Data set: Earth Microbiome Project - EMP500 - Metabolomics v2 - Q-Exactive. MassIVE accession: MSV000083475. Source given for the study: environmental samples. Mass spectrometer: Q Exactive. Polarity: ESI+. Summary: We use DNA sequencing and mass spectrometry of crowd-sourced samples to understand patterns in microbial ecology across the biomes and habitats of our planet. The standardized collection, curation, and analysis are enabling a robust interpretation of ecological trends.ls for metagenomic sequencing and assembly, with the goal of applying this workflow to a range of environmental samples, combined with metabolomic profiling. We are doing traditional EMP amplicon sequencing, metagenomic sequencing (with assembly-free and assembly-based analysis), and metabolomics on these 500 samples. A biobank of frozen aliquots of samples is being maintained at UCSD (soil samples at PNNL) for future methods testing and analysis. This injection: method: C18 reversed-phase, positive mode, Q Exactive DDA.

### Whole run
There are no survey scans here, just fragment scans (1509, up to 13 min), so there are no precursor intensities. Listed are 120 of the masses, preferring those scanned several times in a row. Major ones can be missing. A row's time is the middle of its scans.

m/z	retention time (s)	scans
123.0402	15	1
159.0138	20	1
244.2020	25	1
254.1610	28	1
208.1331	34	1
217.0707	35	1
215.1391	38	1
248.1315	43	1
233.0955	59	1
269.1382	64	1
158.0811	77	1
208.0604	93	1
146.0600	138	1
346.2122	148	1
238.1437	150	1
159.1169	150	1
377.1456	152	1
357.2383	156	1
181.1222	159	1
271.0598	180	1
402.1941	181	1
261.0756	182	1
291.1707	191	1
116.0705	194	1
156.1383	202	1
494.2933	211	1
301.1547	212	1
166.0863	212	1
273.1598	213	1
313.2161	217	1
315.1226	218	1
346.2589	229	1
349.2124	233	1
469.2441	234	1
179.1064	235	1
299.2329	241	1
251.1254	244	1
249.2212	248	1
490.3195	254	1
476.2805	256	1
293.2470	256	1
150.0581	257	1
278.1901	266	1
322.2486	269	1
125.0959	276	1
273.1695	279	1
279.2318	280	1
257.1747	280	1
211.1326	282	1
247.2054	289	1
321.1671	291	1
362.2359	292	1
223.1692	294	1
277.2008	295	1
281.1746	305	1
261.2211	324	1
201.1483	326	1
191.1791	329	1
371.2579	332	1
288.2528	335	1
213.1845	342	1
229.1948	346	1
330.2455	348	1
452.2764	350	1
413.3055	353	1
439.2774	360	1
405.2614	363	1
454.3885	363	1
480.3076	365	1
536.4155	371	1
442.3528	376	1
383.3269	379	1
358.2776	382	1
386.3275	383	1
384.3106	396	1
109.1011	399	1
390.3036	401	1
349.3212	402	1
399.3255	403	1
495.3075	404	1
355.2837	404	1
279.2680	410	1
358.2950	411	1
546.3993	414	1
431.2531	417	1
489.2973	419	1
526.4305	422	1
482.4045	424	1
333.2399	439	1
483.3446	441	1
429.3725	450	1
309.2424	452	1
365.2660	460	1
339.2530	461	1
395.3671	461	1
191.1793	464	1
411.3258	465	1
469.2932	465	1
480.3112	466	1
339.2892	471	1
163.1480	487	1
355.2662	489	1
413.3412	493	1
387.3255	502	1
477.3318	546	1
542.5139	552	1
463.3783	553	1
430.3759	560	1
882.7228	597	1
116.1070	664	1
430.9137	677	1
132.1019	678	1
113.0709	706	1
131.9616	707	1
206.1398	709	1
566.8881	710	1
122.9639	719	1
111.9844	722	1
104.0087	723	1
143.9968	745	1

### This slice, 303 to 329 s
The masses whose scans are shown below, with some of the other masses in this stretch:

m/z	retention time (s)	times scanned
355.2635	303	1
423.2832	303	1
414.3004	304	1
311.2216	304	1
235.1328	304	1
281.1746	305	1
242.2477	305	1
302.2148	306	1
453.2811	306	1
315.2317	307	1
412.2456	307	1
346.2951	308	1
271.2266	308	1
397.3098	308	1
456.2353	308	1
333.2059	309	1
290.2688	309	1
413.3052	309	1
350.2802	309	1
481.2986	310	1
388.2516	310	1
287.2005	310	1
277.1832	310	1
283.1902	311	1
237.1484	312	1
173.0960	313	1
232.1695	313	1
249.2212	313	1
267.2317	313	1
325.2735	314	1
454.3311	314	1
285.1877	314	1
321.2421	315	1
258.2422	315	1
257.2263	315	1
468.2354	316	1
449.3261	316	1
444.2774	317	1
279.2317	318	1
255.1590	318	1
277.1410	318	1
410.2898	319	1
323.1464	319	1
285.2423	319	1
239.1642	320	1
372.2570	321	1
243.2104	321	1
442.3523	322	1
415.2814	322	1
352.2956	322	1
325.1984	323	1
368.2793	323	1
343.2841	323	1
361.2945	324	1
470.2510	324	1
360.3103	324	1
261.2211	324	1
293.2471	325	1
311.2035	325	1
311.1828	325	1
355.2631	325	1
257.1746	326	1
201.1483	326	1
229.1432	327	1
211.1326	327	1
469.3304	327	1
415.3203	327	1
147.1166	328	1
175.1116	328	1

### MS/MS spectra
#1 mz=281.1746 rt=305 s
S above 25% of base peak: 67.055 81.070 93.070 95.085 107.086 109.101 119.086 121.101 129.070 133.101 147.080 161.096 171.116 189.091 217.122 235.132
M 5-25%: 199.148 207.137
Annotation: C16H25O4+; most likely C16H24O4 as [M+H]+. No structure assigned. (p = 0.82).
Structure candidates for C16H24O4 [M+H]+, most likely first: 0.16 CC1CCCC=CC2CC(O)CC2C(O)C=CC(=O)O1 | 0.12 diethyl (3Z,8Z)-cyclodeca-3,8-diene-1,6-dicarboxylate, CCOC(=O)C1CC=CCC(C(=O)OCC)CC=CC1 | 0.04 CCOC(=O)CCC=CC=CC=CCCC(=O)OCC (in silico) | 0.68 not listed
Peak formulas, by exact mass: 67.055 = C5H7+ | 81.070 = C6H9+ | 93.070 = C7H9+ (loss of C9H16O4) | 95.085 = C7H11+ (loss of C9H14O4) | 107.086 = C8H11+ (loss of C8H14O4) | 109.101 = C8H13+ (loss of C8H12O4) | 119.086 = C9H11+ (loss of C7H14O4) | 129.070 = C10H9+ | 133.101 = C10H13+ (loss of C6H12O4) | 147.080 = C10H11O+ (loss of C6H14O3) | 161.096 = C11H13O+ (loss of C5H12O3) | 171.116 = C13H15+ | 199.148 = C15H19+ | 207.137 = C13H19O2+ (loss of C3H6O2) | 217.122 = C14H17O2+ | 235.132 = C14H19O3+ (loss of C2H6O)

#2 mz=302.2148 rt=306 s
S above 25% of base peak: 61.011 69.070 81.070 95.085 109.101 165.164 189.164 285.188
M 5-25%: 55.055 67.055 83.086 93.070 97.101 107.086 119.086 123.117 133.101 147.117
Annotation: Best ion formula, uncertain: C16H32NO2S+. (p = 0.81).
Peak formulas, by exact mass: 55.055 = C4H7+ | 61.011 = C2H5S+ | 67.055 = C5H7+ | 69.070 = C5H9+ | 81.070 = C6H9+ | 83.086 = C6H11+ | 93.070 = C7H9+ | 95.085 = C7H11+ | 97.101 = C7H13+ | 107.086 = C8H11+ | 109.101 = C8H13+ (loss of C8H19NO2S) | 119.086 = C9H11+ | 123.117 = C9H15+ (loss of C7H17NO2S) | 133.101 = C10H13+ | 147.117 = C11H15+ | 165.164 = C12H21+ (loss of C4H11NO2S) | 189.164 = C14H21+ | 285.188 = C16H29O2S+ (loss of NH3)

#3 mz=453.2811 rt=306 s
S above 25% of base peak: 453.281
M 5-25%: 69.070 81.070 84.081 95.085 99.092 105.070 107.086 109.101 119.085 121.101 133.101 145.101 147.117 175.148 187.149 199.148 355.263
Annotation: Fragments with one fitting formula: 147.117 C11H15+, 145.101 C11H13+, 133.101 C10H13+, 119.085 C9H11+, 109.101 C8H13+, 107.086 C8H11+, 105.070 C8H9+, 99.092 C5H11N2+, 95.085 C7H11+, 84.081 C5H10N+, 81.070 C6H9+, 69.070 C5H9+. No formula scored well. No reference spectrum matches.

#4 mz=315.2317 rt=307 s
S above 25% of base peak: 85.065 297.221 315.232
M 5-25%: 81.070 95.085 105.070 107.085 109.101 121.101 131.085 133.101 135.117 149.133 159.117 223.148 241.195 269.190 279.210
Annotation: Likely Alfaxalone, CC(=O)C1CCC2C3CCC4CC(O)CCC4(C)C3C(=O)CC12C (C21H32O3, [M+H-H2O]+). (p = 0.77).
Structure candidates, most likely first: 0.77 Alfaxalone, CC(=O)C1CCC2C3CCC4CC(O)CCC4(C)C3C(=O)CC12C as [M+H-H2O]+ | 0.05 CC(=O)C1=CCC2C3CCC4CC(O)CCC4(C)C3=CCC12C as [M+H]+ | 0.03 21-Hydroxypregnenolone, CC12CCC(O)CC1=CCC1C2CCC2(C)C(C(=O)CO)CCC12 as [M+H-H2O]+ | 0.15 not listed
Peak formulas, by exact mass: 81.070 = C6H9+ | 85.065 = C5H9O+ | 95.085 = C7H11+ | 105.070 = C8H9+ | 107.085 = C8H11+ | 109.101 = C8H13+ | 131.085 = C10H11+ (loss of C11H20O2) | 133.101 = C10H13+ (loss of C11H18O2) | 135.117 = C10H15+ (loss of C11H16O2) | 149.133 = C11H17+ (loss of C10H14O2) | 159.117 = C12H15+ (loss of C9H16O2) | 241.195 = C18H25+ (loss of C3H6O2) | 269.190 = C19H25O+ (loss of C2H6O) | 279.210 = C21H27+ (loss of 2 H2O) | 297.221 = C21H29O+ (loss of H2O) | 315.232 = C21H31O2+ (precursor)

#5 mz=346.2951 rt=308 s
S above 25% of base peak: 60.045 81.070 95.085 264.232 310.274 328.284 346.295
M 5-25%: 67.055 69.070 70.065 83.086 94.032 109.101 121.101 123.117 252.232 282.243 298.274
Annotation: C19H40NO4+; most likely C19H39NO4 as [M+H]+. No structure assigned. (p = 0.91).
Peak formulas, by exact mass: 60.045 = C2H6NO+ | 67.055 = C5H7+ | 69.070 = C5H9+ | 70.065 = C4H8N+ | 81.070 = C6H9+ | 83.086 = C6H11+ | 95.085 = C7H11+ | 109.101 = C8H13+ | 123.117 = C9H15+ | 252.232 = C16H30NO+ | 264.232 = C17H30NO+ | 282.243 = C17H32NO2+ | 298.274 = C18H36NO2+ (loss of CH4O2) | 310.274 = C19H36NO2+ (loss of 2 H2O) | 328.284 = C19H38NO3+ (loss of H2O) | 346.295 = C19H40NO4+ (precursor)

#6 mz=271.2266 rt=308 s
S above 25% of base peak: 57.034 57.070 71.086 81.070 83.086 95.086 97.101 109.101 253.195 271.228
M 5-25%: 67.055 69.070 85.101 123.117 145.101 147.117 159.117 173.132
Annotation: Best ion formula, uncertain: C16H31O3+. (p = 0.88).
Peak formulas, by exact mass: 57.034 = C3H5O+ | 57.070 = C4H9+ | 67.055 = C5H7+ | 69.070 = C5H9+ | 71.086 = C5H11+ | 81.070 = C6H9+ (loss of C10H22O3) | 83.086 = C6H11+ (loss of C10H20O3) | 85.101 = C6H13+ (loss of C10H18O3) | 95.086 = C7H11+ (loss of C9H20O3) | 97.101 = C7H13+ (loss of C9H18O3) | 109.101 = C8H13+ (loss of C8H18O3) | 123.117 = C9H15+ (loss of C7H16O3) | 145.101 = C11H13+ | 147.117 = C11H15+ | 173.132 = C13H17+ | 271.228 = C16H31O3+ (precursor)

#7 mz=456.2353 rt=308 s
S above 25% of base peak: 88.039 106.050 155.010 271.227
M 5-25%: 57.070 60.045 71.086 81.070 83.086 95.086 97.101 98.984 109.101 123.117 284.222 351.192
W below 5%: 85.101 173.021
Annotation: A weak lead: LPS 13:0, C19H38NO9P, [M+H]+. (p = 0.70).
Peak formulas, by exact mass: 57.070 = C4H9+ | 60.045 = C2H6NO+ | 71.086 = C5H11+ | 81.070 = C6H9+ | 83.086 = C6H11+ | 85.101 = C6H13+ | 88.039 = C3H6NO2+ | 95.086 = C7H11+ | 97.101 = C7H13+ | 98.984 = H4O4P+ | 106.050 = C3H8NO3+ | 109.101 = C8H13+ | 123.117 = C9H15+ | 155.010 = C3H8O5P+ | 173.021 = C3H10O6P+ | 271.227 = C16H31O3+ (loss of C3H8NO6P) | 284.222 = C16H30NO3+ (loss of C3H9O6P) | 351.192 = C16H32O6P+ (loss of C3H7NO3)

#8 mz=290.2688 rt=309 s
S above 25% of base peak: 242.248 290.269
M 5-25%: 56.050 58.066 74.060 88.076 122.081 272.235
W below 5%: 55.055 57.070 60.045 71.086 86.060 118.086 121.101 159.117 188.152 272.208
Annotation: [M+H]+ of C16H35NO3; a weak lead is N,N-bis(2-hydroxyethyl)dodecan-1-amine oxide, CCCCCCCCCCCC[N+]([O-])(CCO)CCO or something close to it. (p = 0.51). Likely class: Organonitrogen compounds.
Structure candidates for C16H35NO3 [M+H]+, most likely first: 0.46 N,N-bis(2-hydroxyethyl)dodecan-1-amine oxide, CCCCCCCCCCCC[N+]([O-])(CCO)CCO | 0.54 not listed
Peak formulas, by exact mass: 56.050 = C3H6N+ | 57.070 = C4H9+ | 58.066 = C3H8N+ | 71.086 = C5H11+ | 74.060 = C3H8NO+ | 88.076 = C4H10NO+ | 118.086 = C5H12NO2+ (loss of C11H24O) | 122.081 = C4H12NO3+ (loss of C12H24) | 242.248 = C15H32NO+ (loss of CH4O2) | 290.269 = C16H36NO3+ (precursor)

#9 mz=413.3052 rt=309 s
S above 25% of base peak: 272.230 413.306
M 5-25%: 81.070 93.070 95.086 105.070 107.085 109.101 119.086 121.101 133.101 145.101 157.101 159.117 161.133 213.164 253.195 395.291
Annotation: Composition C27H41O3+; not identified further. (p = 1.00). Likely class: Steroids and steroid derivatives.
Peak formulas, by exact mass: 81.070 = C6H9+ | 93.070 = C7H9+ | 95.086 = C7H11+ | 105.070 = C8H9+ | 107.085 = C8H11+ | 109.101 = C8H13+ | 119.086 = C9H11+ | 133.101 = C10H13+ | 145.101 = C11H13+ | 157.101 = C12H13+ | 159.117 = C12H15+ | 161.133 = C12H17+ | 213.164 = C16H21+ | 253.195 = C19H25+ (loss of C8H16O3) | 413.306 = C27H41O3+ (precursor)

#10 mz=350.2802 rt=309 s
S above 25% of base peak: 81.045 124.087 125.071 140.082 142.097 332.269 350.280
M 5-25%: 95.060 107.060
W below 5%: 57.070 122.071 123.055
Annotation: C20H36N3O2+; most likely C20H35N3O2 as [M+H]+. No structure assigned. (p = 0.71).
Peak formulas, by exact mass: 81.045 = C4H5N2+ | 95.060 = C5H7N2+ | 107.060 = C6H7N2+ | 123.055 = C6H7N2O+ | 124.087 = C6H10N3+ | 125.071 = C6H9N2O+ | 140.082 = C6H10N3O+ | 142.097 = C6H12N3O+ | 332.269 = C20H34N3O+ (loss of H2O) | 350.280 = C20H36N3O2+ (precursor)

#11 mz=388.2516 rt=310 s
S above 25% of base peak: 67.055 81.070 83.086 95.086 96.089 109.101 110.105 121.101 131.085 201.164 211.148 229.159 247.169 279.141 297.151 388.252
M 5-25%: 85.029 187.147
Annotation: Composition C20H38NO4S+; not identified further. (p = 0.97). Likely class: Fatty Acyls. A better scan would help confirm this.
Peak formulas, by exact mass: 67.055 = C5H7+ | 81.070 = C6H9+ | 83.086 = C6H11+ | 85.029 = C4H5O2+ | 95.086 = C7H11+ | 109.101 = C8H13+ | 131.085 = C10H11+ | 187.147 = C14H19+ | 201.164 = C15H21+ | 211.148 = C16H19+ | 388.252 = C20H38NO4S+ (precursor)

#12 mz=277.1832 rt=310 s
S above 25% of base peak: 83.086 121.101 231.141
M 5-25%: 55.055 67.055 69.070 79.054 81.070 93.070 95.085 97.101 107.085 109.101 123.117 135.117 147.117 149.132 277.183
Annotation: C14H29O3S+; most likely C14H28O3S as [M+H]+. No structure assigned. (p = 0.78).
Peak formulas, by exact mass: 55.055 = C4H7+ | 67.055 = C5H7+ | 69.070 = C5H9+ | 79.054 = C6H7+ | 81.070 = C6H9+ | 83.086 = C6H11+ (loss of C8H18O3S) | 93.070 = C7H9+ | 95.085 = C7H11+ | 97.101 = C7H13+ (loss of C7H16O3S) | 107.085 = C8H11+ | 109.101 = C8H13+ | 123.117 = C9H15+ | 135.117 = C10H15+ | 147.117 = C11H15+ | 149.132 = C11H17+ | 231.141 = C12H23O2S+ (loss of C2H6O) | 277.183 = C14H29O3S+ (precursor)

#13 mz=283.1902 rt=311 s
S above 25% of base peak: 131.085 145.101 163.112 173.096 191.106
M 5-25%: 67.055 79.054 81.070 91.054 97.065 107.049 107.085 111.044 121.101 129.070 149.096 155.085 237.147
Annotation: C16H27O4+; most likely C16H26O4 as [M+H]+. No structure assigned. (p = 0.85).
Peak formulas, by exact mass: 67.055 = C5H7+ | 79.054 = C6H7+ | 81.070 = C6H9+ | 91.054 = C7H7+ (loss of C9H20O4) | 97.065 = C6H9O+ (loss of C10H18O3) | 107.049 = C7H7O+ (loss of C9H20O3) | 107.085 = C8H11+ (loss of C8H16O4) | 111.044 = C6H7O2+ (loss of C10H20O2) | 129.070 = C10H9+ | 131.085 = C10H11+ | 145.101 = C11H13+ | 149.096 = C10H13O+ (loss of C6H14O3) | 155.085 = C12H11+ | 163.112 = C11H15O+ (loss of C5H12O3)

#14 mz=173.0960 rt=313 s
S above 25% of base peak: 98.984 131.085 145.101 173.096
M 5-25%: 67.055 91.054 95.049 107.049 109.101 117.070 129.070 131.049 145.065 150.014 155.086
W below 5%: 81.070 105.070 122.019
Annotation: Composition C12H13O+; not identified further. (p = 1.00).
Peak formulas, by exact mass: 67.055 = C5H7+ (loss of C7H6O) | 81.070 = C6H9+ (loss of C6H4O) | 91.054 = C7H7+ (loss of C5H6O) | 95.049 = C6H7O+ (loss of C6H6) | 105.070 = C8H9+ (loss of C4H4O) | 107.049 = C7H7O+ (loss of C5H6) | 117.070 = C9H9+ (loss of C3H4O) | 129.070 = C10H9+ (loss of C2H4O) | 131.049 = C9H7O+ (loss of C3H6) | 131.085 = C10H11+ (loss of C2H2O) | 145.065 = C10H9O+ (loss of C2H4) | 145.101 = C11H13+ (loss of CO) | 155.086 = C12H11+ (loss of H2O) | 173.096 = C12H13O+ (precursor)

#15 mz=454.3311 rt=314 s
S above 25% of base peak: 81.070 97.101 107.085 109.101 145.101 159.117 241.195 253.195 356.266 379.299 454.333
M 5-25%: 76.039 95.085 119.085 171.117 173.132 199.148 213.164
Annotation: C29H44NO3+; most likely C29H47NO5 as [M+H-2H2O]+. No structure assigned. (p = 0.79). Likely class: Steroids and steroid derivatives.
Peak formulas, by exact mass: 76.039 = C2H6NO2+ | 81.070 = C6H9+ | 95.085 = C7H11+ | 97.101 = C7H13+ | 107.085 = C8H11+ | 109.101 = C8H13+ | 119.085 = C9H11+ | 145.101 = C11H13+ | 159.117 = C12H15+ | 171.117 = C13H15+ | 173.132 = C13H17+ | 199.148 = C15H19+ | 213.164 = C16H21+ | 241.195 = C18H25+ | 253.195 = C19H25+ | 379.299 = C27H39O+ (loss of C2H5NO2) | 454.333 = C29H44NO3+ (precursor)

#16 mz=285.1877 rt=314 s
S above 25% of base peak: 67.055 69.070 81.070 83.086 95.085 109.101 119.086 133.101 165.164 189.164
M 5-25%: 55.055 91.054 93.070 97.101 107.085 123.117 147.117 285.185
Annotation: Fragments with one fitting formula: 165.164 C12H21+, 123.117 C9H15+, 109.101 C8H13+, 107.085 C8H11+, 97.101 C7H13+, 95.085 C7H11+, 93.070 C7H9+, 83.086 C6H11+, 81.070 C6H9+, 69.070 C5H9+, 67.055 C5H7+. Ranked ion formulas (unconfirmed): C16H29O2S+, score 0.18. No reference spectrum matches.

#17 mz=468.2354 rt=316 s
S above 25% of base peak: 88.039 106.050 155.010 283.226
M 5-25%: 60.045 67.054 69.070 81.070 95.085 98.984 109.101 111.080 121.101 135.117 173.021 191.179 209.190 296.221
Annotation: A weak lead: LPS 14:1, C20H38NO9P, [M+H]+. (p = 0.59).
Peak formulas, by exact mass: 60.045 = C2H6NO+ | 67.054 = C5H7+ | 69.070 = C5H9+ | 81.070 = C6H9+ | 88.039 = C3H6NO2+ | 95.085 = C7H11+ | 98.984 = H4O4P+ | 106.050 = C3H8NO3+ | 109.101 = C8H13+ | 111.080 = C7H11O+ | 135.117 = C10H15+ | 155.010 = C3H8O5P+ | 173.021 = C3H10O6P+ | 191.179 = C14H23+ | 209.190 = C14H25O+ | 283.226 = C17H31O3+ (loss of C3H8NO6P) | 296.221 = C17H30NO3+ (loss of C3H9O6P)

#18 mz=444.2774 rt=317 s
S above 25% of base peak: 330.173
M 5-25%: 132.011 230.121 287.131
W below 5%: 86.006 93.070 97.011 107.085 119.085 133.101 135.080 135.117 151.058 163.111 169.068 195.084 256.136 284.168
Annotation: The ion is best explained as C23H42NO5S+.
Peak formulas, by exact mass: 132.011 = C4H6NO2S+ | 135.080 = C9H11O+ | 163.111 = C11H15O+ | 230.121 = C11H20NO2S+ | 287.131 = C14H23O4S+ (loss of C9H19NO) | 330.173 = C16H28NO4S+ (loss of C7H14O)

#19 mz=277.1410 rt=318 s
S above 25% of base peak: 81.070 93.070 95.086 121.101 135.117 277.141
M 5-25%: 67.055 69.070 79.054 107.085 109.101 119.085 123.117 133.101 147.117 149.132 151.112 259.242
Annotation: C14H22NaO4+; most likely C14H22O4 as [M+Na]+. No structure assigned. (p = 0.88).
Peak formulas, by exact mass: 67.055 = C5H7+ | 69.070 = C5H9+ | 79.054 = C6H7+ (loss of C8H15NaO4) | 81.070 = C6H9+ (loss of C8H13NaO4) | 93.070 = C7H9+ (loss of C7H13NaO4) | 95.086 = C7H11+ (loss of C7H11NaO4) | 107.085 = C8H11+ (loss of C6H11NaO4) | 109.101 = C8H13+ (loss of C6H9NaO4) | 119.085 = C9H11+ (loss of C5H11NaO4) | 123.117 = C9H15+ (loss of C5H7NaO4) | 133.101 = C10H13+ (loss of C4H9NaO4) | 135.117 = C10H15+ (loss of C4H7NaO4) | 147.117 = C11H15+ (loss of C3H7NaO4) | 149.132 = C11H17+ (loss of C3H5NaO4) | 151.112 = C10H15O+ (loss of C4H7NaO3) | 277.141 = C14H22NaO4+ (precursor)

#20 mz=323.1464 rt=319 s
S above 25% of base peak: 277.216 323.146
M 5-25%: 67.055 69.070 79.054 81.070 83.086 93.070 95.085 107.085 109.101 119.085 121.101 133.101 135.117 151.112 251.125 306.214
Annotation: Best ion formula, uncertain: C15H24NaO6+. (p = 0.66).
Peak formulas, by exact mass: 67.055 = C5H7+ | 69.070 = C5H9+ | 79.054 = C6H7+ | 81.070 = C6H9+ | 83.086 = C6H11+ | 93.070 = C7H9+ | 95.085 = C7H11+ | 107.085 = C8H11+ | 109.101 = C8H13+ | 119.085 = C9H11+ | 133.101 = C10H13+ (loss of C5H11NaO6) | 135.117 = C10H15+ (loss of C5H9NaO6) | 151.112 = C10H15O+ (loss of C5H9NaO5) | 251.125 = C12H20NaO4+ (loss of C3H4O2) | 323.146 = C15H24NaO6+ (precursor)

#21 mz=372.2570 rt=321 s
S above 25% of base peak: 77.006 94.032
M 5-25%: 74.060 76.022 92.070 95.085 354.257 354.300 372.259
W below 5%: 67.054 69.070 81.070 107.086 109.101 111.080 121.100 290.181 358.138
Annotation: Ranked ion formulas (unconfirmed): C20H38NO3S+, score 0.85. The first would be C20H37NO3S as [M+H]+. If C20H38NO3S+: fragment formulas: 95.085 C7H11+, 94.032 C2H8NOS+, 92.070 C3H10NO2+, 81.070 C6H9+, 77.006 C2H5OS+, 76.022 C2H6NS+, 74.060 C3H8NO+. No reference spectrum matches.

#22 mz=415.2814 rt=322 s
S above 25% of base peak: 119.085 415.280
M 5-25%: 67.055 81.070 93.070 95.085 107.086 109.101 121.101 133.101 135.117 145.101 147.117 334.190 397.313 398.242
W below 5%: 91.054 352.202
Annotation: C24H40NaO4+; most likely C24H40O4 as [M+Na]+. No structure assigned. (p = 1.00).
Structure candidates for C24H40O4 [M+Na]+, most likely first: 0.20 Deoxycholic acid, CC(CCC(=O)O)C1CCC2C3CCC4CC(O)CCC4(C)C3CC(O)C12C | 0.09 Hyodeoxycholic acid, CC(CCC(=O)O)C1CCC2C3CC(O)C4CC(O)CCC4(C)C3CCC12C | 0.06 ChenoDeoxyCholic acid, CC(CCC(=O)O)C1CCC2C3C(O)CC4CC(O)CCC4(C)C3CCC12C | 0.65 not listed
Peak formulas, by exact mass: 67.055 = C5H7+ | 81.070 = C6H9+ | 91.054 = C7H7+ | 93.070 = C7H9+ | 95.085 = C7H11+ | 107.086 = C8H11+ | 109.101 = C8H13+ | 119.085 = C9H11+ | 133.101 = C10H13+ | 135.117 = C10H15+ | 145.101 = C11H13+ | 147.117 = C11H15+ | 415.280 = C24H40NaO4+ (precursor)

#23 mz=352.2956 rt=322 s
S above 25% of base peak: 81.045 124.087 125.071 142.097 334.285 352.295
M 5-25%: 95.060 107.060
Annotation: C20H38N3O2+; most likely C20H37N3O2 as [M+H]+. No structure assigned. (p = 0.99). Likely class: Fatty Acyls.
Structure candidates for C20H37N3O2 [M+H]+, most likely first: 0.21 CCCCCCCCCCCCCC(=O)NC(CO)Cc1cnc[nH]1 (in silico) | 0.79 not listed
Peak formulas, by exact mass: 81.045 = C4H5N2+ | 95.060 = C5H7N2+ | 107.060 = C6H7N2+ | 124.087 = C6H10N3+ | 125.071 = C6H9N2O+ | 142.097 = C6H12N3O+ | 334.285 = C20H36N3O+ (loss of H2O) | 352.295 = C20H38N3O2+ (precursor)

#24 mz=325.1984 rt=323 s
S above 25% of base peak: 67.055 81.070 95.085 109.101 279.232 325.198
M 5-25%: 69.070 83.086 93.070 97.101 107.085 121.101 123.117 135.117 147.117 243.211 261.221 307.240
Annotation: Fragments with one fitting formula: 147.117 C11H15+, 135.117 C10H15+, 123.117 C9H15+, 109.101 C8H13+, 107.085 C8H11+, 97.101 C7H13+, 95.085 C7H11+, 93.070 C7H9+, 83.086 C6H11+, 81.070 C6H9+, 69.070 C5H9+, 67.055 C5H7+. No formula scored well. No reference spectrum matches.

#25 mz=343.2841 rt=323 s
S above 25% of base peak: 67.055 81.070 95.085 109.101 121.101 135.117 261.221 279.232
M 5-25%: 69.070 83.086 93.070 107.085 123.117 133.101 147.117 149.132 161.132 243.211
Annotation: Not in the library, but it fragments like FA 18:2 ethyl ester offset by +34.0055 = +H2O2. Formula C20H38O4, [M+H]+. The scaffold is a hypothesis.
Peak formulas, by exact mass: 81.070 = C6H9+ | 83.086 = C6H11+ | 93.070 = C7H9+ | 95.085 = C7H11+ | 107.085 = C8H11+ | 109.101 = C8H13+ | 123.117 = C9H15+ | 133.101 = C10H13+ | 135.117 = C10H15+ | 147.117 = C11H15+ | 149.132 = C11H17+ | 161.132 = C12H17+ | 279.232 = C18H31O2+

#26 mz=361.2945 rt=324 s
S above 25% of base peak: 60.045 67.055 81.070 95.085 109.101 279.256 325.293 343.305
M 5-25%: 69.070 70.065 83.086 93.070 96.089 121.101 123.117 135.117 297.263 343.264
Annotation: Fragments with one fitting formula: 135.117 C10H15+, 123.117 C9H15+, 109.101 C8H13+, 95.085 C7H11+, 93.070 C7H9+, 83.086 C6H11+, 81.070 C6H9+, 70.065 C4H8N+, 69.070 C5H9+, 67.055 C5H7+, 60.045 C2H6NO+. No formula scored well. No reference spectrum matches.

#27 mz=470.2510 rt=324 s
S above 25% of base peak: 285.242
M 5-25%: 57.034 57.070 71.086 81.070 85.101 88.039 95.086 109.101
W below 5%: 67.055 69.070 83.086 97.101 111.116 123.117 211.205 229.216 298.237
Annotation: Composition C20H41NO9P+; not identified further. (p = 1.00). Likely class: Glycerophospholipids.
Peak formulas, by exact mass: 57.034 = C3H5O+ | 57.070 = C4H9+ | 69.070 = C5H9+ | 71.086 = C5H11+ | 81.070 = C6H9+ | 85.101 = C6H13+ | 88.039 = C3H6NO2+ | 95.086 = C7H11+ | 109.101 = C8H13+ | 211.205 = C14H27O+ | 229.216 = C14H29O2+ | 285.242 = C17H33O3+ (loss of C3H8NO6P)

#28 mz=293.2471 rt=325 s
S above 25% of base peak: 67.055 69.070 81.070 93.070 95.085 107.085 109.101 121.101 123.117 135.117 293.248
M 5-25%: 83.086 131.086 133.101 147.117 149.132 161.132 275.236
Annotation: A weak lead: FA 18:3 methyl ester, C19H32O2, [M+H]+. (p = 0.58).
Peak formulas, by exact mass: 67.055 = C5H7+ | 69.070 = C5H9+ | 81.070 = C6H9+ | 83.086 = C6H11+ | 93.070 = C7H9+ | 95.085 = C7H11+ (loss of C12H22O2) | 107.085 = C8H11+ (loss of C11H22O2) | 109.101 = C8H13+ (loss of C11H20O2) | 123.117 = C9H15+ (loss of C10H18O2) | 131.086 = C10H11+ | 133.101 = C10H13+ (loss of C9H20O2) | 135.117 = C10H15+ (loss of C9H18O2) | 147.117 = C11H15+ (loss of C8H18O2) | 149.132 = C11H17+ (loss of C8H16O2) | 161.132 = C12H17+ (loss of C7H16O2) | 275.236 = C19H31O+ (loss of H2O) | 293.248 = C19H33O2+ (precursor)

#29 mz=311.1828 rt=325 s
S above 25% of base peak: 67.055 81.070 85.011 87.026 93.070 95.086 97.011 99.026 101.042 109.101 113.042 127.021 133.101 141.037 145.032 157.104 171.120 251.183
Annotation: Fragments with one fitting formula: 133.101 C10H13+, 109.101 C8H13+, 95.086 C7H11+, 93.070 C7H9+, 81.070 C6H9+, 67.055 C5H7+. No formula scored well. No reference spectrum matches.

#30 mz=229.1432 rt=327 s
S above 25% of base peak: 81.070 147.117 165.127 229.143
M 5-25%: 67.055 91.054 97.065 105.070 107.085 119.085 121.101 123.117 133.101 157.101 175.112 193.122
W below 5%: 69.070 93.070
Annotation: [M+H]+ of FA 12:2;O2, C12H20O4; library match, given at the level the spectrum supports. The places of the oxygens and of any double bond are not determined. Compound class: fatty acid.
Peak formulas, by exact mass: 67.055 = C5H7+ (loss of C7H14O4) | 69.070 = C5H9+ (loss of C7H12O4) | 81.070 = C6H9+ (loss of C6H12O4) | 91.054 = C7H7+ | 93.070 = C7H9+ (loss of C5H12O4) | 97.065 = C6H9O+ (loss of C6H12O3) | 105.070 = C8H9+ | 107.085 = C8H11+ (loss of C4H10O4) | 119.085 = C9H11+ | 123.117 = C9H15+ (loss of C3H6O4) | 133.101 = C10H13+ | 147.117 = C11H15+ | 157.101 = C12H13+ | 165.127 = C11H17O+ (loss of CH2O2 + H2O) | 175.112 = C12H15O+ (loss of 3 H2O) | 193.122 = C12H17O2+ (loss of 2 H2O) | 229.143 = C12H21O4+ (precursor)

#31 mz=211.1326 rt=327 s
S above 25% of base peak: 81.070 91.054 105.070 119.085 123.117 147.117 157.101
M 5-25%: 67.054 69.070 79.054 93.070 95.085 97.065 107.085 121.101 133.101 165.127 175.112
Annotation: Elutes with scan 30, and together they fit one molecule, C12H20O4, as [M+H]+ there and [M+H-H2O]+ here. A weak lead: FA 12:2;O2, C12H20O4, [M+H-H2O]+. (p = 0.51).
Peak formulas, by exact mass: 67.054 = C5H7+ (loss of C7H12O3) | 69.070 = C5H9+ (loss of C7H10O3) | 79.054 = C6H7+ (loss of C6H12O3) | 81.070 = C6H9+ (loss of C6H10O3) | 91.054 = C7H7+ (loss of C5H12O3) | 93.070 = C7H9+ (loss of C5H10O3) | 95.085 = C7H11+ (loss of C5H8O3) | 97.065 = C6H9O+ (loss of C6H10O2) | 105.070 = C8H9+ (loss of C4H10O3) | 107.085 = C8H11+ (loss of C4H8O3) | 119.085 = C9H11+ (loss of C3H8O3) | 123.117 = C9H15+ (loss of C3H4O3) | 133.101 = C10H13+ (loss of C2H6O3) | 147.117 = C11H15+ (loss of CH2O2 + H2O) | 157.101 = C12H13+ (loss of 3 H2O) | 165.127 = C11H17O+ (loss of CH2O2) | 175.112 = C12H15O+ (loss of 2 H2O)

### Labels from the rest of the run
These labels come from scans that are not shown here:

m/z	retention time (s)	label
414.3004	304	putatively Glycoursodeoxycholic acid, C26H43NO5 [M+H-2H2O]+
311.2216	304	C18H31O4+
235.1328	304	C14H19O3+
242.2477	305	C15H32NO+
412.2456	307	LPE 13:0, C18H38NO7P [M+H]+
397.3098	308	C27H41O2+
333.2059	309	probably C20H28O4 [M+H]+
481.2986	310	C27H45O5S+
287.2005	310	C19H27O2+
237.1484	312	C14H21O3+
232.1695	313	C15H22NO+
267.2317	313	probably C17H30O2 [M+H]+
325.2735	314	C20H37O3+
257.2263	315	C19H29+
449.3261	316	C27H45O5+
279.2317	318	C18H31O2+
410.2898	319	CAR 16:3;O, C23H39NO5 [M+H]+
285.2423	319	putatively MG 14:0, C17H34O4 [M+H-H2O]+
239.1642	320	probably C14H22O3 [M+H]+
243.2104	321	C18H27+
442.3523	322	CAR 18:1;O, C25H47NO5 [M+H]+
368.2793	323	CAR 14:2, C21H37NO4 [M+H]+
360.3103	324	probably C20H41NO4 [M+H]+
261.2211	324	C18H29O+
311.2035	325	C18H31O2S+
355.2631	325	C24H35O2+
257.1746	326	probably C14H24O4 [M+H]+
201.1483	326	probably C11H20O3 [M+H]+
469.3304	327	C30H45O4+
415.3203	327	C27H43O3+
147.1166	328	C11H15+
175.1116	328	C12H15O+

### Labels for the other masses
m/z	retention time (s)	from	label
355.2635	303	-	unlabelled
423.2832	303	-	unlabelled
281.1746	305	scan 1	probably C16H24O4 [M+H]+
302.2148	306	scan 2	tentatively C16H32NO2S+
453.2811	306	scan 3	unlabelled
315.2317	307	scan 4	likely Alfaxalone, C21H32O3 [M+H-H2O]+
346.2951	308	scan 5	probably C19H39NO4 [M+H]+
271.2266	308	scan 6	tentatively C16H31O3+
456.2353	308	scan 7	tentatively LPS 13:0, C19H38NO9P [M+H]+, often an added standard
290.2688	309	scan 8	tentatively N,N-bis(2-hydroxyethyl)dodecan-1-amine oxide or an isomer, C16H35NO3 [M+H]+, usually a lab contaminant
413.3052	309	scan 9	C27H41O3+
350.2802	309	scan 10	probably C20H35N3O2 [M+H]+
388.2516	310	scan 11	probably C20H38NO4S+
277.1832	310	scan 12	probably C14H28O3S [M+H]+
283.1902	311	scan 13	probably C16H26O4 [M+H]+
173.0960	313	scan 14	C12H13O+
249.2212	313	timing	probably [M+H-H2O]+ of the molecule that gives 267.2317 (C17H30O2)
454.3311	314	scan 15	probably C29H47NO5 [M+H-2H2O]+
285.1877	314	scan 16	unlabelled
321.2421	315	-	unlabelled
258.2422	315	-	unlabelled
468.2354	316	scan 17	tentatively LPS 14:1, C20H38NO9P [M+H]+
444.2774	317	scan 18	C23H42NO5S+
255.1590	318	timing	probably [M+H]+ of the molecule that gives 277.1410 (C14H22O4)
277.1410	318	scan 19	probably C14H22O4 [M+Na]+
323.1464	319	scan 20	tentatively C15H24NaO6+
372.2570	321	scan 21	unlabelled
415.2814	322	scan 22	probably C24H40O4 [M+Na]+
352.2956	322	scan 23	probably C20H37N3O2 [M+H]+
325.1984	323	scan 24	unlabelled
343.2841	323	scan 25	probably C20H38O4 [M+H]+
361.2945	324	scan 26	unlabelled
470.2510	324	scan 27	C20H41NO9P+
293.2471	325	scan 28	tentatively FA 18:3 methyl ester, C19H32O2 [M+H]+
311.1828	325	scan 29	unlabelled
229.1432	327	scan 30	putatively FA 12:2;O2, C12H20O4 [M+H]+
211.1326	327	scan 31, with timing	probably [M+H-H2O]+ of the molecule that gives 229.1432 (putatively FA 12:2;O2)

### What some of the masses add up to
- At 313 s, 2 masses probably come from one molecule, C17H30O2: 267.2317 [M+H]+ and 249.2212 [M+H-H2O]+.
- At 318 s, 2 masses probably come from one molecule, C14H22O4: 277.1410 [M+Na]+ and 255.1590 [M+H]+.
- At 327 s, 2 masses probably come from one molecule, putatively FA 12:2;O2 (C12H20O4): 229.1432 [M+H]+ and 211.1326 [M+H-H2O]+.